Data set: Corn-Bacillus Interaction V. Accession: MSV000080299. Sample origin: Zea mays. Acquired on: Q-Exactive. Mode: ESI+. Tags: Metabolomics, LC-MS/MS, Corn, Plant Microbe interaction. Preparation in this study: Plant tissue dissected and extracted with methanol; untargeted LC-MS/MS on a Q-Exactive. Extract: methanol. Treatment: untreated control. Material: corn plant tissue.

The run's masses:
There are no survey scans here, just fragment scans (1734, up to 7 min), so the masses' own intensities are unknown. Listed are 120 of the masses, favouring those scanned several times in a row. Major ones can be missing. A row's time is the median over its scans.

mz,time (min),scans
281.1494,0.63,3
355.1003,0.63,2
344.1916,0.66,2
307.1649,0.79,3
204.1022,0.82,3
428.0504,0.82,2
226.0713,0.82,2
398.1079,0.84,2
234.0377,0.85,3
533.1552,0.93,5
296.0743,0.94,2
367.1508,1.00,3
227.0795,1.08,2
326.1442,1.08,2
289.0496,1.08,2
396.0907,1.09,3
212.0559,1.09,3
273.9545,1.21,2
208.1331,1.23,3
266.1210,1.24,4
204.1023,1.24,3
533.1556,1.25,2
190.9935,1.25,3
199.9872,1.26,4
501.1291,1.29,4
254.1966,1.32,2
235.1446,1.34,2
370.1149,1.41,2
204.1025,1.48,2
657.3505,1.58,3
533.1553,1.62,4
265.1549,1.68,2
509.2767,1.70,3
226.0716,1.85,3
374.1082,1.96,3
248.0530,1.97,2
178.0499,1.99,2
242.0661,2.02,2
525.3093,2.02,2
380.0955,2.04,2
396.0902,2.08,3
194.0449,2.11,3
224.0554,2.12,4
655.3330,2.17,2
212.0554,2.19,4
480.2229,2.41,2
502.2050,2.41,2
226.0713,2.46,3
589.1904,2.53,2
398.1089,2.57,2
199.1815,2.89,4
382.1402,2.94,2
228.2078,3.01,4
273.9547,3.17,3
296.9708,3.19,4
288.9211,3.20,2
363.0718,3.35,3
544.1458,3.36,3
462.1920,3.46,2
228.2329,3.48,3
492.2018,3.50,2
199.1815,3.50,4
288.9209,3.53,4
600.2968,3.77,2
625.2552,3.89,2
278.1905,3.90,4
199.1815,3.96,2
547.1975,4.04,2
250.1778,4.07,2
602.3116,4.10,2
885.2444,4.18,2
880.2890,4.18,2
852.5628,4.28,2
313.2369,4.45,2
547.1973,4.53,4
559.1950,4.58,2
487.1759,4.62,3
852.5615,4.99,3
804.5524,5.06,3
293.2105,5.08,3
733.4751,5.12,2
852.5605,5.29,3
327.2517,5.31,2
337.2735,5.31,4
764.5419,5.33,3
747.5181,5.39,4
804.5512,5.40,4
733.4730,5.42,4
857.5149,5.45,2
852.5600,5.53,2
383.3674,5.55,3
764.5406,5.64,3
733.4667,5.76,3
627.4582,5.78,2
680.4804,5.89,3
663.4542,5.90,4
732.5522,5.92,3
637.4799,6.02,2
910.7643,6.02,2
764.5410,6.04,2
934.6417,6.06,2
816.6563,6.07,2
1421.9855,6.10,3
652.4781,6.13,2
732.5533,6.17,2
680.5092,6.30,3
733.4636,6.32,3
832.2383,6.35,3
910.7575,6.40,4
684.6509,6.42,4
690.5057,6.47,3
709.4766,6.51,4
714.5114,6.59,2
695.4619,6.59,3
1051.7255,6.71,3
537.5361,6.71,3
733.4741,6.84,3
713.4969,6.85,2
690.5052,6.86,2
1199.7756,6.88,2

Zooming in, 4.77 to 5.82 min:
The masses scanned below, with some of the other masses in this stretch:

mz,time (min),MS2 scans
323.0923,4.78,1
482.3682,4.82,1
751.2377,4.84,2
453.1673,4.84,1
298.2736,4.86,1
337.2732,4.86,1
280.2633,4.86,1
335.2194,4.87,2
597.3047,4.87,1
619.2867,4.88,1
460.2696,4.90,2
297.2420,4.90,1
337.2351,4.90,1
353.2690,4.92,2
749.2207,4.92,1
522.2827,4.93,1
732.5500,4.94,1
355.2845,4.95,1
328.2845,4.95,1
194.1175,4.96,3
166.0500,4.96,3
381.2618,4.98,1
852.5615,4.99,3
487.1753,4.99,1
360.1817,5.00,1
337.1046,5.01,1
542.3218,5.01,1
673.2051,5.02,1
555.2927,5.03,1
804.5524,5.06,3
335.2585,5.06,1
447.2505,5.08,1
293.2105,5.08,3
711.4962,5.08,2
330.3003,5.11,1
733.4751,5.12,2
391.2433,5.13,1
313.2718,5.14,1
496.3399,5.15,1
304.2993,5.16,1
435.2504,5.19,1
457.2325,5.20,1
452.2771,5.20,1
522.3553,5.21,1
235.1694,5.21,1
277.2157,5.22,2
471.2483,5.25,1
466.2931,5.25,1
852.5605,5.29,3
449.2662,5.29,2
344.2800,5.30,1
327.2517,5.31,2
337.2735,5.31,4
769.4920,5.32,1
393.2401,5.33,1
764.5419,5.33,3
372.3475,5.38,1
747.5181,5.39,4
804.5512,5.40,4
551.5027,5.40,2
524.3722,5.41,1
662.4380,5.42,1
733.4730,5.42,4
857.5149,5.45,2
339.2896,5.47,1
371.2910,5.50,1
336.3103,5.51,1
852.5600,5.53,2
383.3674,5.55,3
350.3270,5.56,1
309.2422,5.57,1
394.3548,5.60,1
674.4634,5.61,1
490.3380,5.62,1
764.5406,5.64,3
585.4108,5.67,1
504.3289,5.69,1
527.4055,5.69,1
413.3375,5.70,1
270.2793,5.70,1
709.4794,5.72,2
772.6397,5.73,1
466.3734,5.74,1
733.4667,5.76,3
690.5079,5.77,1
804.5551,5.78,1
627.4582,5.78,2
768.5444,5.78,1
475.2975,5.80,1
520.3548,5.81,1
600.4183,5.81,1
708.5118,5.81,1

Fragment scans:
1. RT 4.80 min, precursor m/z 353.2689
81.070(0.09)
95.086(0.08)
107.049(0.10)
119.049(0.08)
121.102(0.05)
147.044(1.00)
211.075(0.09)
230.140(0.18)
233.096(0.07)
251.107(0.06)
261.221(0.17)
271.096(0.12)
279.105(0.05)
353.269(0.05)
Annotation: Tentatively the lipid MG 18:3 (C21H36O4, [M+H]+). This scan alone may not settle the call.
Peaks: 81.070 C6H9+; 95.086 C7H11+; 107.049 C7H7O+; 119.049 C8H7O+; 147.044 C9H7O2+; 261.221 C18H29O+ loss of C3H8O3; 353.269 C21H37O4+ (precursor)

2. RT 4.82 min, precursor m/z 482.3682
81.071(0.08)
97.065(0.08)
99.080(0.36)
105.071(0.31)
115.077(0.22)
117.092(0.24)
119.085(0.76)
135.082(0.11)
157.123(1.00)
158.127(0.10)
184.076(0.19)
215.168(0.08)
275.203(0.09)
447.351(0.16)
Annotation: Ion C24H52NO8+, likely [M+NH4]+ of C24H48O8; structure open. Likely class: Organooxygen compounds.
Possible structures for C24H48O8 [M+NH4]+ (probability): C=CCOCC(C)OCC(C)OCC(C)OCC(C)OCC(C)OCC(C)OCC(C)O (in silico) (0.18); C=CCOC(C)COC(C)COC(C)COC(C)COC(C)COC(C)COC(C)CO (in silico) (0.03); none of these (0.79)
Peaks: 81.071 C6H9+; 97.065 C6H9O+; 99.080 C6H11O+; 105.071 C8H9+; 119.085 C9H11+; 157.123 C9H17O2+

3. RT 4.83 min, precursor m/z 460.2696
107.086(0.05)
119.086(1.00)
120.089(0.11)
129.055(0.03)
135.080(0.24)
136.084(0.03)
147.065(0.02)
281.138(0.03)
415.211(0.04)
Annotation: Tentative composition C26H38NO6+. This scan alone may not settle the call.
Peaks: 107.086 C8H11+; 119.086 C9H11+; 135.080 C9H11O+; 415.211 C24H31O6+ loss of C2H7N

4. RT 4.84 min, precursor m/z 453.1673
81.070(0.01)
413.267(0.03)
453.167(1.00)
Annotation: Tentative composition C24H30KO6+. This scan alone may not settle the call.

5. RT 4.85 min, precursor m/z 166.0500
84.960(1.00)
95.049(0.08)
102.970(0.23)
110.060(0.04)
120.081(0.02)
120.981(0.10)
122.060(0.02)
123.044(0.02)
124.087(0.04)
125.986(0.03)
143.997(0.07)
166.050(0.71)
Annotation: Probably not a sample metabolite as such: calcium adduct ion, CaC2H12N3O3+.

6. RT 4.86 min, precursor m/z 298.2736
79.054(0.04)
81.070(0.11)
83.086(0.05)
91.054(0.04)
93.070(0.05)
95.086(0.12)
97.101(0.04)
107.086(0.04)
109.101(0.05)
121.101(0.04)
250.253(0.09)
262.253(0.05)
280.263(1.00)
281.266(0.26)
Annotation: Tentatively the lipid SPB 18:2;O2 (C18H35NO2, [M+H]+).
Peaks: 79.054 C6H7+; 81.070 C6H9+; 83.086 C6H11+; 93.070 C7H9+; 95.086 C7H11+; 107.086 C8H11+; 109.101 C8H13+ loss of C10H23NO2; 121.101 C9H13+; 250.253 C17H32N+ loss of CH4O2; 262.253 C18H32N+ loss of 2 H2O; 280.263 C18H34NO+ loss of H2O

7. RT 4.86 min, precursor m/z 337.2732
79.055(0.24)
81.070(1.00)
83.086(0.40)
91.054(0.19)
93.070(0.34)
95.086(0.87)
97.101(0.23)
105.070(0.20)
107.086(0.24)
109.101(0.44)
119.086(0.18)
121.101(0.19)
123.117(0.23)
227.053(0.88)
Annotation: Low-mass fragments fit 123.117 C9H15+, 121.101 C9H13+, 119.086 C9H11+, 109.101 C8H13+, 107.086 C8H11+, 105.070 C8H9+, 97.101 C7H13+, 95.086 C7H11+, 93.070 C7H9+, 91.054 C7H7+, 83.086 C6H11+, 81.070 C6H9+, 79.055 C6H7+. No formula scored well. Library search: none.

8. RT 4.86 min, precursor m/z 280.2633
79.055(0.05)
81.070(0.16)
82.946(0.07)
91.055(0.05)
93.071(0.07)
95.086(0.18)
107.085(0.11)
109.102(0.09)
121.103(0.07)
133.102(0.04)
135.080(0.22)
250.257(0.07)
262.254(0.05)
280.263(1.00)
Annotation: Appears at about the same time as scan 6, and the two masses fit one molecule, C18H35NO2, as [M+H]+ there and [M+H-H2O]+ here. Without that clue: Tentatively the lipid FA 18:2 amide (C18H33NO, [M+H]+). This scan alone may not settle the call.
Peaks: 79.055 C6H7+; 81.070 C6H9+ loss of C12H25NO; 91.055 C7H7+; 93.071 C7H9+ loss of C11H25NO; 95.086 C7H11+ loss of C11H23NO; 107.085 C8H11+ loss of C10H23NO; 133.102 C10H13+; 135.080 C9H11O+; 262.254 C18H32N+ loss of H2O; 280.263 C18H34NO+ (precursor)

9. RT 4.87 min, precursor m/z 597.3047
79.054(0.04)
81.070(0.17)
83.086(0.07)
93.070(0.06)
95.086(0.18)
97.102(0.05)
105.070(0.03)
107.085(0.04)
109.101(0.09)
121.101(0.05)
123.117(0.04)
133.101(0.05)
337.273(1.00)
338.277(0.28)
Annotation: Tentatively the lipid LPI 18:2 (C27H49O12P, [M+H]+).
Peaks: 79.054 C6H7+; 81.070 C6H9+; 83.086 C6H11+; 93.070 C7H9+; 95.086 C7H11+; 97.102 C7H13+; 109.101 C8H13+; 121.101 C9H13+; 123.117 C9H15+; 133.101 C10H13+; 337.273 C21H37O3+

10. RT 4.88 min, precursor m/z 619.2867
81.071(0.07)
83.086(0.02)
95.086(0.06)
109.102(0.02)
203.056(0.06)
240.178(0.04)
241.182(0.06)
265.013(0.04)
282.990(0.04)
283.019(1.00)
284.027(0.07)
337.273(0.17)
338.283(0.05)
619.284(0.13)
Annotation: Comes out with scan 9, and together they fit one molecule, C27H49O12P, as [M+H]+ there and [M+Na]+ here. Lipid LPI 18:2 (C27H49O12P, [M+Na]+); chains and positions are not fixed.
Peaks: 81.071 C6H9+; 95.086 C7H11+; 203.056 C8H11O6+; 283.019 C6H13NaO9P+; 619.284 C27H49NaO12P+ (precursor)

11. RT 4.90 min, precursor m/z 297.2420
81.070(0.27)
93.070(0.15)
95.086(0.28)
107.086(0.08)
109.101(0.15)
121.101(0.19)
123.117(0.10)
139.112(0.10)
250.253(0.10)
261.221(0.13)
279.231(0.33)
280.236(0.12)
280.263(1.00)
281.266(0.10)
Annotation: The ion is C18H33O3+.
Peaks: 81.070 C6H9+; 93.070 C7H9+; 95.086 C7H11+; 107.086 C8H11+ loss of C10H22O3; 109.101 C8H13+ loss of C10H20O3; 121.101 C9H13+ loss of C9H20O3; 123.117 C9H15+ loss of C9H18O3; 139.112 C9H15O+ loss of C9H18O2; 261.221 C18H29O+ loss of 2 H2O; 279.231 C18H31O2+ loss of H2O

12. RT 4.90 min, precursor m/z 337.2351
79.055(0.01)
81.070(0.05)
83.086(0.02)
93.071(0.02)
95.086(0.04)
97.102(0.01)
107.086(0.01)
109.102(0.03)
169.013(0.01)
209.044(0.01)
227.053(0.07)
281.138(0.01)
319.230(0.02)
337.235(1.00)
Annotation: Ion C18H34NaO4+, likely [M+Na]+ of C18H34O4; structure open.
Peaks: 79.055 C6H7+; 81.070 C6H9+; 83.086 C6H11+; 95.086 C7H11+; 97.102 C7H13+; 107.086 C8H11+; 109.102 C8H13+; 337.235 C18H34NaO4+ (precursor)

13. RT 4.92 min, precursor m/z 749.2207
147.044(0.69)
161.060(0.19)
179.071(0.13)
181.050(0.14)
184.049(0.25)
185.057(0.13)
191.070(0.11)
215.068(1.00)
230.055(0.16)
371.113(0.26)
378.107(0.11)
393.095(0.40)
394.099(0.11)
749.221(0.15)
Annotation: Ion C40H38NaO13+, likely [M+Na]+ of C40H38O13; structure open.
Peaks: 147.044 C9H7O2+; 161.060 C10H9O2+; 179.071 C10H11O3+; 181.050 C9H9O4+; 184.049 C10H9NaO2+•; 185.057 C10H10NaO2+; 191.070 C11H11O3+; 215.068 C11H12NaO3+; 230.055 C11H11NaO4+•; 371.113 C20H19O7+; 378.107 C20H19NaO6+•; 749.221 C40H38NaO13+ (precursor)

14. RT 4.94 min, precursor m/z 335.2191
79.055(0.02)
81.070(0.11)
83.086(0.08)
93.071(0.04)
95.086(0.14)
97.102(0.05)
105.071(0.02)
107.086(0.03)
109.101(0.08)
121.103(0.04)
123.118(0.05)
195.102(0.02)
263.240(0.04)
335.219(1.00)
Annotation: Ion C18H32NaO4+, likely [M+Na]+ of C18H32O4; structure open.
Peaks: 79.055 C6H7+; 81.070 C6H9+; 83.086 C6H11+; 93.071 C7H9+; 95.086 C7H11+; 97.102 C7H13+; 105.071 C8H9+; 107.086 C8H11+; 109.101 C8H13+; 195.102 C11H15O3+; 335.219 C18H32NaO4+ (precursor)

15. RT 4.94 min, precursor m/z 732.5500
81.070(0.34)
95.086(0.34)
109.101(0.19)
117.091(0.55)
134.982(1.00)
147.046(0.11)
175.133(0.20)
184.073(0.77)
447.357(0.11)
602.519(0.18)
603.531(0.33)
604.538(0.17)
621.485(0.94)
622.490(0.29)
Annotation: Low-mass fragments fit 109.101 C8H13+, 95.086 C7H11+, 81.070 C6H9+. No formula scored well. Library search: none.

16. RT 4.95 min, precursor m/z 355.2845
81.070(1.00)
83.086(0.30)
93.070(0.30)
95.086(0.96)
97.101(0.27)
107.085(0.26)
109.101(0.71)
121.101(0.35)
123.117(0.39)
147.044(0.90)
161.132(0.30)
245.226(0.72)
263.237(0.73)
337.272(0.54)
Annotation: Ion C21H39O4+, likely [M+H]+ of C21H38O4; structure open. Likely class: Fatty Acyls.
Peaks: 81.070 C6H9+; 83.086 C6H11+; 93.070 C7H9+; 95.086 C7H11+; 97.101 C7H13+; 107.085 C8H11+; 109.101 C8H13+; 121.101 C9H13+; 123.117 C9H15+; 161.132 C12H17+; 245.226 C18H29+; 263.237 C18H31O+ loss of C3H8O3; 337.272 C21H37O3+ loss of H2O

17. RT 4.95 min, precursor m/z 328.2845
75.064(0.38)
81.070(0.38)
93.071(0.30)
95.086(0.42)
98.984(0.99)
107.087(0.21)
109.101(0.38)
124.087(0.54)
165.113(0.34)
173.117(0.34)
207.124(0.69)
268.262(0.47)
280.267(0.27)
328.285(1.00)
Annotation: The ion is C19H38NO3+. This scan alone may not settle the call.

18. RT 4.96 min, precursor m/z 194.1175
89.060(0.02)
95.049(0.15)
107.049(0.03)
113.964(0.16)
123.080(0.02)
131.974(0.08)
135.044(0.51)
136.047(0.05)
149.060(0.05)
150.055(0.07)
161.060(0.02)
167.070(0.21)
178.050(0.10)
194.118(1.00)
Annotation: Ion C11H16NO2+, likely [M+H]+ of C11H15NO2; structure open.
Peaks: 95.049 C6H7O+ loss of C5H9NO; 107.049 C7H7O+ loss of C4H9NO; 123.080 C8H11O+ loss of C3H5NO; 135.044 C8H7O2+ loss of C3H9N; 149.060 C9H9O2+ loss of C2H7N; 150.055 C8H8NO2+ loss of C3H8; 194.118 C11H16NO2+ (precursor)

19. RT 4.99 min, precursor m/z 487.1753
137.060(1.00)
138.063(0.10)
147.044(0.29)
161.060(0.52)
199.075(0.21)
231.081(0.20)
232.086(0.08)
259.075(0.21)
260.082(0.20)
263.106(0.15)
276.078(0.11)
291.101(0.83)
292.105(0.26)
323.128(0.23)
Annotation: Ion C29H27O7+, likely [M+H]+ of C29H26O7; structure open.
Peaks: 137.060 C8H9O2+; 147.044 C9H7O2+; 161.060 C10H9O2+; 199.075 C13H11O2+; 231.081 C17H11O+; 259.075 C18H11O2+; 260.082 C18H12O2+•; 263.106 C18H15O2+; 276.078 C18H12O3+•; 291.101 C19H15O3+ loss of C10H12O4; 323.128 C20H19O4+ loss of C9H8O3

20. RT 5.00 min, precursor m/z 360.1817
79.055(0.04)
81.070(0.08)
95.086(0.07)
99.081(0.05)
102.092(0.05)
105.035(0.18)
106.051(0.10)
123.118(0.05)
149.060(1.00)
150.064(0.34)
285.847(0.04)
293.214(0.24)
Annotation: Tentative composition C20H26NO5+.
Peaks: 81.070 C6H9+; 95.086 C7H11+; 99.081 C6H11O+; 102.092 C5H12NO+; 106.051 C3H8NO3+; 149.060 C9H9O2+

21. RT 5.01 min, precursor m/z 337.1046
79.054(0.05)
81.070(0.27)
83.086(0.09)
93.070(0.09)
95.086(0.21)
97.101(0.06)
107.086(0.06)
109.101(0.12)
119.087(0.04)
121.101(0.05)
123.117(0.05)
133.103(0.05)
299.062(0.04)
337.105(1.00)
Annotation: Ion C18H18NaO5+, likely [M+Na]+ of C18H18O5; structure open.
Peaks: 79.054 C6H7+; 81.070 C6H9+; 83.086 C6H11+; 93.070 C7H9+; 95.086 C7H11+; 97.101 C7H13+; 107.086 C8H11+; 109.101 C8H13+; 121.101 C9H13+; 337.105 C18H18NaO5+ (precursor)

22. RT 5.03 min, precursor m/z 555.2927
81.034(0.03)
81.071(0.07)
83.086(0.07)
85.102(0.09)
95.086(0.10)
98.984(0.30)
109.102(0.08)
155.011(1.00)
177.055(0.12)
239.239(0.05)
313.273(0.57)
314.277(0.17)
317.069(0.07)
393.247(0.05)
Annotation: Likely the lipid LPI 16:0 (C25H49O12P, [M+H-H2O]+).
Peaks: 81.071 C6H9+; 83.086 C6H11+; 85.102 C6H13+; 95.086 C7H11+; 98.984 H4O4P+; 155.011 C3H8O5P+; 177.055 C10H9O3+; 313.273 C19H37O3+; 393.247 C19H37O8+ loss of C6H11O3P

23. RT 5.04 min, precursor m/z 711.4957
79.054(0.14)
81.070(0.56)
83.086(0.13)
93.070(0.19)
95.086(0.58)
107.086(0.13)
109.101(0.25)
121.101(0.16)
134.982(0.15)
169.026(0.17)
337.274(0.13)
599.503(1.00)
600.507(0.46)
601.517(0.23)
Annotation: [M+H]+ of C40H71O8P; a weak lead is CCCCCC=CCC=CCCCCCCCC(=O)OCC(COP(=O)(O)OC)OC(=O)CCCCCCCC=CCC=CCCCCC or something close to it. Likely class: Glycerophospholipids.
Peaks: 79.054 C6H7+; 81.070 C6H9+; 83.086 C6H11+; 93.070 C7H9+; 95.086 C7H11+; 107.086 C8H11+; 109.101 C8H13+; 121.101 C9H13+; 169.026 C4H10O5P+; 337.274 C21H37O3+; 599.503 C39H67O4+ loss of CH5O4P; 601.517 C39H69O4+ loss of CH3O4P

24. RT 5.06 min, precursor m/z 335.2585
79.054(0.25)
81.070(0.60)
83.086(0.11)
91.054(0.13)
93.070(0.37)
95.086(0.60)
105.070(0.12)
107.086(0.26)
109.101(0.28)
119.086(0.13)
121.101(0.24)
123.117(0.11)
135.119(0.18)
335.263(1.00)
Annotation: Tentative formulas, best first: C21H35O3+ 0.78. Under C21H35O3+: fragments: 123.117 C9H15+, 121.101 C9H13+, 119.086 C9H11+, 109.101 C8H13+, 107.086 C8H11+, 105.070 C8H9+, 95.086 C7H11+, 93.070 C7H9+, 91.054 C7H7+, 83.086 C6H11+, 81.070 C6H9+, 79.054 C6H7+. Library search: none.

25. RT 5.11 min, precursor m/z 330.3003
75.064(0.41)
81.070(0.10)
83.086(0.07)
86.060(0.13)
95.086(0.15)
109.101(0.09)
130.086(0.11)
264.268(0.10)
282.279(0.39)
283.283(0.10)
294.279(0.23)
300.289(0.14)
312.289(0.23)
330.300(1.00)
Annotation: The ion is C19H40NO3+.
Peaks: 81.070 C6H9+; 83.086 C6H11+; 86.060 C4H8NO+; 95.086 C7H11+; 109.101 C8H13+; 130.086 C6H12NO2+; 264.268 C18H34N+; 282.279 C18H36NO+ loss of CH4O2; 294.279 C19H36NO+ loss of 2 H2O; 300.289 C18H38NO2+ loss of CH2O; 312.289 C19H38NO2+ loss of H2O; 330.300 C19H40NO3+ (precursor)

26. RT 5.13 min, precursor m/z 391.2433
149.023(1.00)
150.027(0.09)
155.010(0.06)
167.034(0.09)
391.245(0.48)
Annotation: Tentative composition C21H36NaO5+.
Peaks: 149.023 C8H5O3+; 167.034 C8H7O4+; 391.245 C21H36NaO5+ (precursor)

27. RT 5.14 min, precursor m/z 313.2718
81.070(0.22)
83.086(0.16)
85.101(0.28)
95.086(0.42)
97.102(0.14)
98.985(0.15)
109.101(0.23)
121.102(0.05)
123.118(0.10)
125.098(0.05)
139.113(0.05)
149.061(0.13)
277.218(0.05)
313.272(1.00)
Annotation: Tentatively the lipid MG 16:0 (C19H38O4, [M+H-H2O]+).
Peaks: 81.070 C6H9+; 83.086 C6H11+; 85.101 C6H13+; 95.086 C7H11+; 97.102 C7H13+; 109.101 C8H13+; 121.102 C9H13+; 313.272 C19H37O3+ (precursor)

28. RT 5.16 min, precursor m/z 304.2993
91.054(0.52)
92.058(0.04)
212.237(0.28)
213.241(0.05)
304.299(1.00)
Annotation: [M]+ of C21H38N; a weak lead is Benzododecinium, CCCCCCCCCCCC[N+](C)(C)Cc1ccccc1 or something close to it. Likely class: Benzene and substituted derivatives.
Peaks: 91.054 C7H7+; 212.237 C14H30N+ loss of C7H8; 304.299 C21H38N+ (precursor)

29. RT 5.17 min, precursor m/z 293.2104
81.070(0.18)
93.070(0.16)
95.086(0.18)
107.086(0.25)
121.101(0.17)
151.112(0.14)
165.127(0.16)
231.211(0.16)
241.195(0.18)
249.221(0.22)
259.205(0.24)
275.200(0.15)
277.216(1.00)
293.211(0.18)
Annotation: Tentative composition C18H29O3+.
Peaks: 81.070 C6H9+; 93.070 C7H9+; 95.086 C7H11+ loss of C11H18O3; 107.086 C8H11+ loss of C10H18O3; 121.101 C9H13+ loss of C9H16O3; 151.112 C10H15O+ loss of C8H14O2; 165.127 C11H17O+ loss of C7H12O2; 231.211 C17H27+ loss of CH2O3; 249.221 C17H29O+ loss of CO2; 275.200 C18H27O2+ loss of H2O; 293.211 C18H29O3+ (precursor)

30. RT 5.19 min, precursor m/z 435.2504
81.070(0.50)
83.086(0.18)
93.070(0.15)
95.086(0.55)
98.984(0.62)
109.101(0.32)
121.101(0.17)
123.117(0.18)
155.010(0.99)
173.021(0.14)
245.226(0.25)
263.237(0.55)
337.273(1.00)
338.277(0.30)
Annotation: Tentatively the lipid LPA 18:2 (C21H39O7P, [M+H]+).
Peaks: 81.070 C6H9+; 83.086 C6H11+; 93.070 C7H9+; 95.086 C7H11+; 98.984 H4O4P+; 109.101 C8H13+; 121.101 C9H13+; 123.117 C9H15+; 155.010 C3H8O5P+; 173.021 C3H10O6P+; 245.226 C18H29+; 263.237 C18H31O+ loss of C3H9O6P; 337.273 C21H37O3+ loss of H3PO4

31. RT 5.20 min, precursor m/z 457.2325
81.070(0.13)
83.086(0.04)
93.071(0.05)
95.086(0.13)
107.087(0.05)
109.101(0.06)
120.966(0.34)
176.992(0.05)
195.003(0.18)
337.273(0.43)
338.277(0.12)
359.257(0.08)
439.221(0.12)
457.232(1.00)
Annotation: Elutes with scan 30, and the two masses fit one molecule, C21H39O7P, as [M+H]+ there and [M+Na]+ here. Likely the lipid LPA 18:2 (C21H39O7P, [M+Na]+).
Peaks: 81.070 C6H9+; 83.086 C6H11+; 93.071 C7H9+; 95.086 C7H11+; 109.101 C8H13+; 176.992 C3H7NaO5P+; 195.003 C3H9NaO6P+; 337.273 C19H38NaO3+ loss of C2HO4P; 359.257 C21H36NaO3+ loss of H3PO4; 439.221 C21H37NaO6P+ loss of H2O; 457.232 C21H39NaO7P+ (precursor)

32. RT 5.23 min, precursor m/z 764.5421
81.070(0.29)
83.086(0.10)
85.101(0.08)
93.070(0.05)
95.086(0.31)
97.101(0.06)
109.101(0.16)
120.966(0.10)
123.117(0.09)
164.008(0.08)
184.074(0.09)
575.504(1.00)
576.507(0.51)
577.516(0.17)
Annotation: Fragments are those of a phosphatidylglycerol (or its isomer BMP). Mass fits PG 34:2, C40H75O10P, as [M+NH4]+.
Peaks: 81.070 C6H9+; 83.086 C6H11+; 85.101 C6H13+; 93.070 C7H9+; 95.086 C7H11+; 97.101 C7H13+; 109.101 C8H13+; 123.117 C9H15+; 575.504 C37H67O4+

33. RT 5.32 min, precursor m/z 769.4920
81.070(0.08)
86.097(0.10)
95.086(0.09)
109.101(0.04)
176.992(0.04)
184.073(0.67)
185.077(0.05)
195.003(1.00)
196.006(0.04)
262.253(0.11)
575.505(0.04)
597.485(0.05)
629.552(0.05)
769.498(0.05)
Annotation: Elutes with scan 32, and the two masses fit one molecule, C40H75O10P, as [M+NH4]+ there and [M+Na]+ here. From this scan alone: Low-mass fragments fit 95.086 C7H11+, 86.097 C5H12N+, 81.070 C6H9+. No formula scored well. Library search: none.

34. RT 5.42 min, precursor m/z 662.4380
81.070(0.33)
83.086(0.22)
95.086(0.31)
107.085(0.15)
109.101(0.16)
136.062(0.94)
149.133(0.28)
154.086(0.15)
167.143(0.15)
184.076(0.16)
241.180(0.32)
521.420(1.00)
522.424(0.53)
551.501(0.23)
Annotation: The ion is C34H65NO9P+. Likely class: Glycerophospholipids.
Peaks: 81.070 C6H9+; 83.086 C6H11+; 95.086 C7H11+; 107.085 C8H11+; 109.101 C8H13+; 149.133 C11H17+; 154.086 C8H12NO2+; 167.143 C11H19O+; 184.076 C12H10NO+; 241.180 C14H25O3+; 521.420 C32H57O5+ loss of C2H8NO4P

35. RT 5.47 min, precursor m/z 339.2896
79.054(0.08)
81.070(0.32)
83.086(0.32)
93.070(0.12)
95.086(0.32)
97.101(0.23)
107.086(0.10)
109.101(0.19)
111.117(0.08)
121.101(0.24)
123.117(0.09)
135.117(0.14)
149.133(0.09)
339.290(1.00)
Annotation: Ion C21H39O3+, likely [M+H-H2O]+ of C21H40O4; structure open.
Peaks: 79.054 C6H7+; 81.070 C6H9+; 83.086 C6H11+; 93.070 C7H9+; 95.086 C7H11+; 97.101 C7H13+; 107.086 C8H11+; 109.101 C8H13+; 111.117 C8H15+; 121.101 C9H13+; 123.117 C9H15+; 135.117 C10H15+; 149.133 C11H17+ loss of C10H22O3; 339.290 C21H39O3+ (precursor)

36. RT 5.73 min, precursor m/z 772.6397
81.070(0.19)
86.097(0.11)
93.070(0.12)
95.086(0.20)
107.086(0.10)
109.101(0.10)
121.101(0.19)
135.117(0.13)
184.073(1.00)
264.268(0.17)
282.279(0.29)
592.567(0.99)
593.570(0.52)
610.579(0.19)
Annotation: Low-mass fragments fit 135.117 C10H15+, 121.101 C9H13+, 109.101 C8H13+, 107.086 C8H11+, 95.086 C7H11+, 93.070 C7H9+, 86.097 C5H12N+, 81.070 C6H9+. No formula scored well. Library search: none.

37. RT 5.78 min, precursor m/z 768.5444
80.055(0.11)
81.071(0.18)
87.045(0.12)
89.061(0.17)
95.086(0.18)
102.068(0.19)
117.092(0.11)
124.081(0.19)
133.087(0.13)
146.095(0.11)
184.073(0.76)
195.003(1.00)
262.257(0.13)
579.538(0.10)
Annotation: Low-mass fragments fit 95.086 C7H11+, 89.061 C4H9O2+, 87.045 C4H7O2+, 81.071 C6H9+. No formula scored well. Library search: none.

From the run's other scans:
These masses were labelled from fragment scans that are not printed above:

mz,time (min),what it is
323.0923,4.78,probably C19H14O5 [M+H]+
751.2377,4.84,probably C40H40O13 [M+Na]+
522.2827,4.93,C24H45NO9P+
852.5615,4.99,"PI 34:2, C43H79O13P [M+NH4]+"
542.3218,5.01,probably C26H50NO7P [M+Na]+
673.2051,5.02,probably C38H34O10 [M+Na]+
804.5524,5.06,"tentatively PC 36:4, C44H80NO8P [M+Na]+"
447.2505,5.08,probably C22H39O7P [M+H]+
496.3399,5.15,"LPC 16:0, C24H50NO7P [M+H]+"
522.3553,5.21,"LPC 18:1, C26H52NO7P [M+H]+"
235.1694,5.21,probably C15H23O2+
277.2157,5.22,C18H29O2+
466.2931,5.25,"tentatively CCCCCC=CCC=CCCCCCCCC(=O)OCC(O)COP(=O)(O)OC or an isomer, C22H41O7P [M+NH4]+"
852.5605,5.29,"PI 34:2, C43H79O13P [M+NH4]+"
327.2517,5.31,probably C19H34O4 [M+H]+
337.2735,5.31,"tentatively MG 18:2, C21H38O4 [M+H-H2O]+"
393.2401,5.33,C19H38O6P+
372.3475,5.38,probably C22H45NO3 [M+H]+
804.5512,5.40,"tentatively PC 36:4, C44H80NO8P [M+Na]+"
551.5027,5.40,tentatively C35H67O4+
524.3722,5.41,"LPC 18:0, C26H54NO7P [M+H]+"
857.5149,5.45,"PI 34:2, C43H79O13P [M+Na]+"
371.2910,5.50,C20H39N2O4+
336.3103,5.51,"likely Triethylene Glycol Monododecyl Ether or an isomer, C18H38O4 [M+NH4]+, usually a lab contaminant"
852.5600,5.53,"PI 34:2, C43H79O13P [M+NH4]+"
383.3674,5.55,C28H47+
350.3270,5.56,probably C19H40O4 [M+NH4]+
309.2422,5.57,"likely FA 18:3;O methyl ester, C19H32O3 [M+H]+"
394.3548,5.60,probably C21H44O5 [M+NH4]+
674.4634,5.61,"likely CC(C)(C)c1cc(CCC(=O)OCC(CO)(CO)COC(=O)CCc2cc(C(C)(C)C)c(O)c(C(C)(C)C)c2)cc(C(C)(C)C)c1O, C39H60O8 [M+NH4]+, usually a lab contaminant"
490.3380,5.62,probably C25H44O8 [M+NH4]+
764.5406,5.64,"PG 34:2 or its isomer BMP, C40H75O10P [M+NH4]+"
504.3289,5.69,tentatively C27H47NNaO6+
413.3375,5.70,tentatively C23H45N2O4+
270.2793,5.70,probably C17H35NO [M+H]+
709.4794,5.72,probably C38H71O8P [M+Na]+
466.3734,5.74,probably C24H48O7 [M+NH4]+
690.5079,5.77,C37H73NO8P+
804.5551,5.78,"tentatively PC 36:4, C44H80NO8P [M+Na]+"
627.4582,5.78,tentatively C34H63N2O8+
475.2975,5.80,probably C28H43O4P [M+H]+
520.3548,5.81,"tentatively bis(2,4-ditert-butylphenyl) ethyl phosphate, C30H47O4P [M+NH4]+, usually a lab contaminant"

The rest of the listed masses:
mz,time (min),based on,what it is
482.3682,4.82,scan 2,probably C24H48O8 [M+NH4]+
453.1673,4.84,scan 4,tentatively C24H30KO6+
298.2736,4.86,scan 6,"tentatively SPB 18:2;O2, C18H35NO2 [M+H]+"
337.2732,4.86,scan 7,not assigned
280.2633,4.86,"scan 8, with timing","tentatively FA 18:2 amide, C18H33NO [M+H]+, though it may just be [M+H-H2O]+ of the molecule that gives 298.2736 (tentatively SPB 18:2;O2)"
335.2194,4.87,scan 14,probably C18H32O4 [M+Na]+
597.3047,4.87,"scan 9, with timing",probably [M+H]+ of the molecule that gives 619.2867 (LPI 18:2)
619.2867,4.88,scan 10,"LPI 18:2, C27H49O12P [M+Na]+"
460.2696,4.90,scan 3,tentatively C26H38NO6+
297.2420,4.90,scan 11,C18H33O3+
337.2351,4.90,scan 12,probably C18H34O4 [M+Na]+
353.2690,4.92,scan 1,"tentatively MG 18:3, C21H36O4 [M+H]+"
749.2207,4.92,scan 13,probably C40H38O13 [M+Na]+
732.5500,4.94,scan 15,not assigned
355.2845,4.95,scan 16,probably C21H38O4 [M+H]+
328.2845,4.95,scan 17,probably C19H38NO3+
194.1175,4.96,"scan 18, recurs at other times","probably C11H15NO2 [M+H]+ (perhaps background, or a peak's tail)"
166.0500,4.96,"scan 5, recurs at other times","probably a calcium adduct ion (perhaps background, or a peak's tail)"
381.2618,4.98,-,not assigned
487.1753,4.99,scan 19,probably C29H26O7 [M+H]+
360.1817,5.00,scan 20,tentatively C20H26NO5+
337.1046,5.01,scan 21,probably C18H18O5 [M+Na]+
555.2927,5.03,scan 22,"likely LPI 16:0, C25H49O12P [M+H-H2O]+"
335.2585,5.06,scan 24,not assigned
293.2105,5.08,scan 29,tentatively C18H29O3+
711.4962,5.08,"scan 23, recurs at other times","tentatively CCCCCC=CCC=CCCCCCCCC(=O)OCC(COP(=O)(O)OC)OC(=O)CCCCCCCC=CCC=CCCCCC or an isomer, C40H71O8P [M+H]+ (perhaps background, or a peak's tail)"
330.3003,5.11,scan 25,C19H40NO3+
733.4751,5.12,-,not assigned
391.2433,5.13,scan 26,tentatively C21H36NaO5+
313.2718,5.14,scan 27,"tentatively MG 16:0, C19H38O4 [M+H-H2O]+"
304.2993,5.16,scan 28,"tentatively Benzododecinium or an isomer, C21H38N [M]+, usually a lab contaminant"
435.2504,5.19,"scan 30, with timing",probably [M+H]+ of the molecule that gives 457.2325 (likely LPA 18:2)
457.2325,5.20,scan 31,"likely LPA 18:2, C21H39O7P [M+Na]+"
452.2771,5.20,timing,probably [M+NH4]+ of the molecule that gives 457.2325 (likely LPA 18:2)
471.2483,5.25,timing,probably [M+Na]+ of the molecule that gives 466.2931 (tentatively CCCCCC=CCC=CCCCCCCCC(=O)OCC(O)COP(=O)(O)OC or an isomer)
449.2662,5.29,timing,probably [M+H]+ of the molecule that gives 466.2931 (tentatively CCCCCC=CCC=CCCCCCCCC(=O)OCC(O)COP(=O)(O)OC or an isomer)
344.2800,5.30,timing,probably [M+NH4]+ of the molecule that gives 327.2517 (C19H34O4)
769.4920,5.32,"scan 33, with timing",probably [M+Na]+ of the molecule that gives 764.5419 (PG 34:2 or its isomer BMP)
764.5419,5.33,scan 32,"PG 34:2 or its isomer BMP, C40H75O10P [M+NH4]+"
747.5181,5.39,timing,probably [M+H]+ of the molecule that gives 764.5419 (PG 34:2 or its isomer BMP)
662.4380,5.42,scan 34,C34H65NO9P+
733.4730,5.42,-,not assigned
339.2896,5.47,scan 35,probably C21H40O4 [M+H-H2O]+
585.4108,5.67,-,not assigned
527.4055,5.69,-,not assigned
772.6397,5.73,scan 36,not assigned
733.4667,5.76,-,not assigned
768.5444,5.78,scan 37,not assigned
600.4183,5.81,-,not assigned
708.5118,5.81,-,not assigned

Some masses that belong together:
- At 4.88 min, 2 masses probably come from one molecule, LPI 18:2 (C27H49O12P): 619.2867 [M+Na]+ and 597.3047 [M+H]+.
- At 5.20 min, 3 masses probably come from one molecule, likely LPA 18:2 (C21H39O7P): 457.2325 [M+Na]+, 435.2504 [M+H]+ and 452.2771 [M+NH4]+.
- At 5.25 min, 3 masses probably come from one molecule, tentatively CCCCCC=CCC=CCCCCCCCC(=O)OCC(O)COP(=O)(O)OC or an isomer (C22H41O7P): 466.2931 [M+NH4]+, 449.2662 [M+H]+ and 471.2483 [M+Na]+.
- At 5.31 min, 2 masses probably come from one molecule, C19H34O4: 327.2517 [M+H]+ and 344.2800 [M+NH4]+.
- At 5.33 min, 3 masses probably come from one molecule, PG 34:2 or its isomer BMP (C40H75O10P): 764.5419 [M+NH4]+, 747.5181 [M+H]+ and 769.4920 [M+Na]+.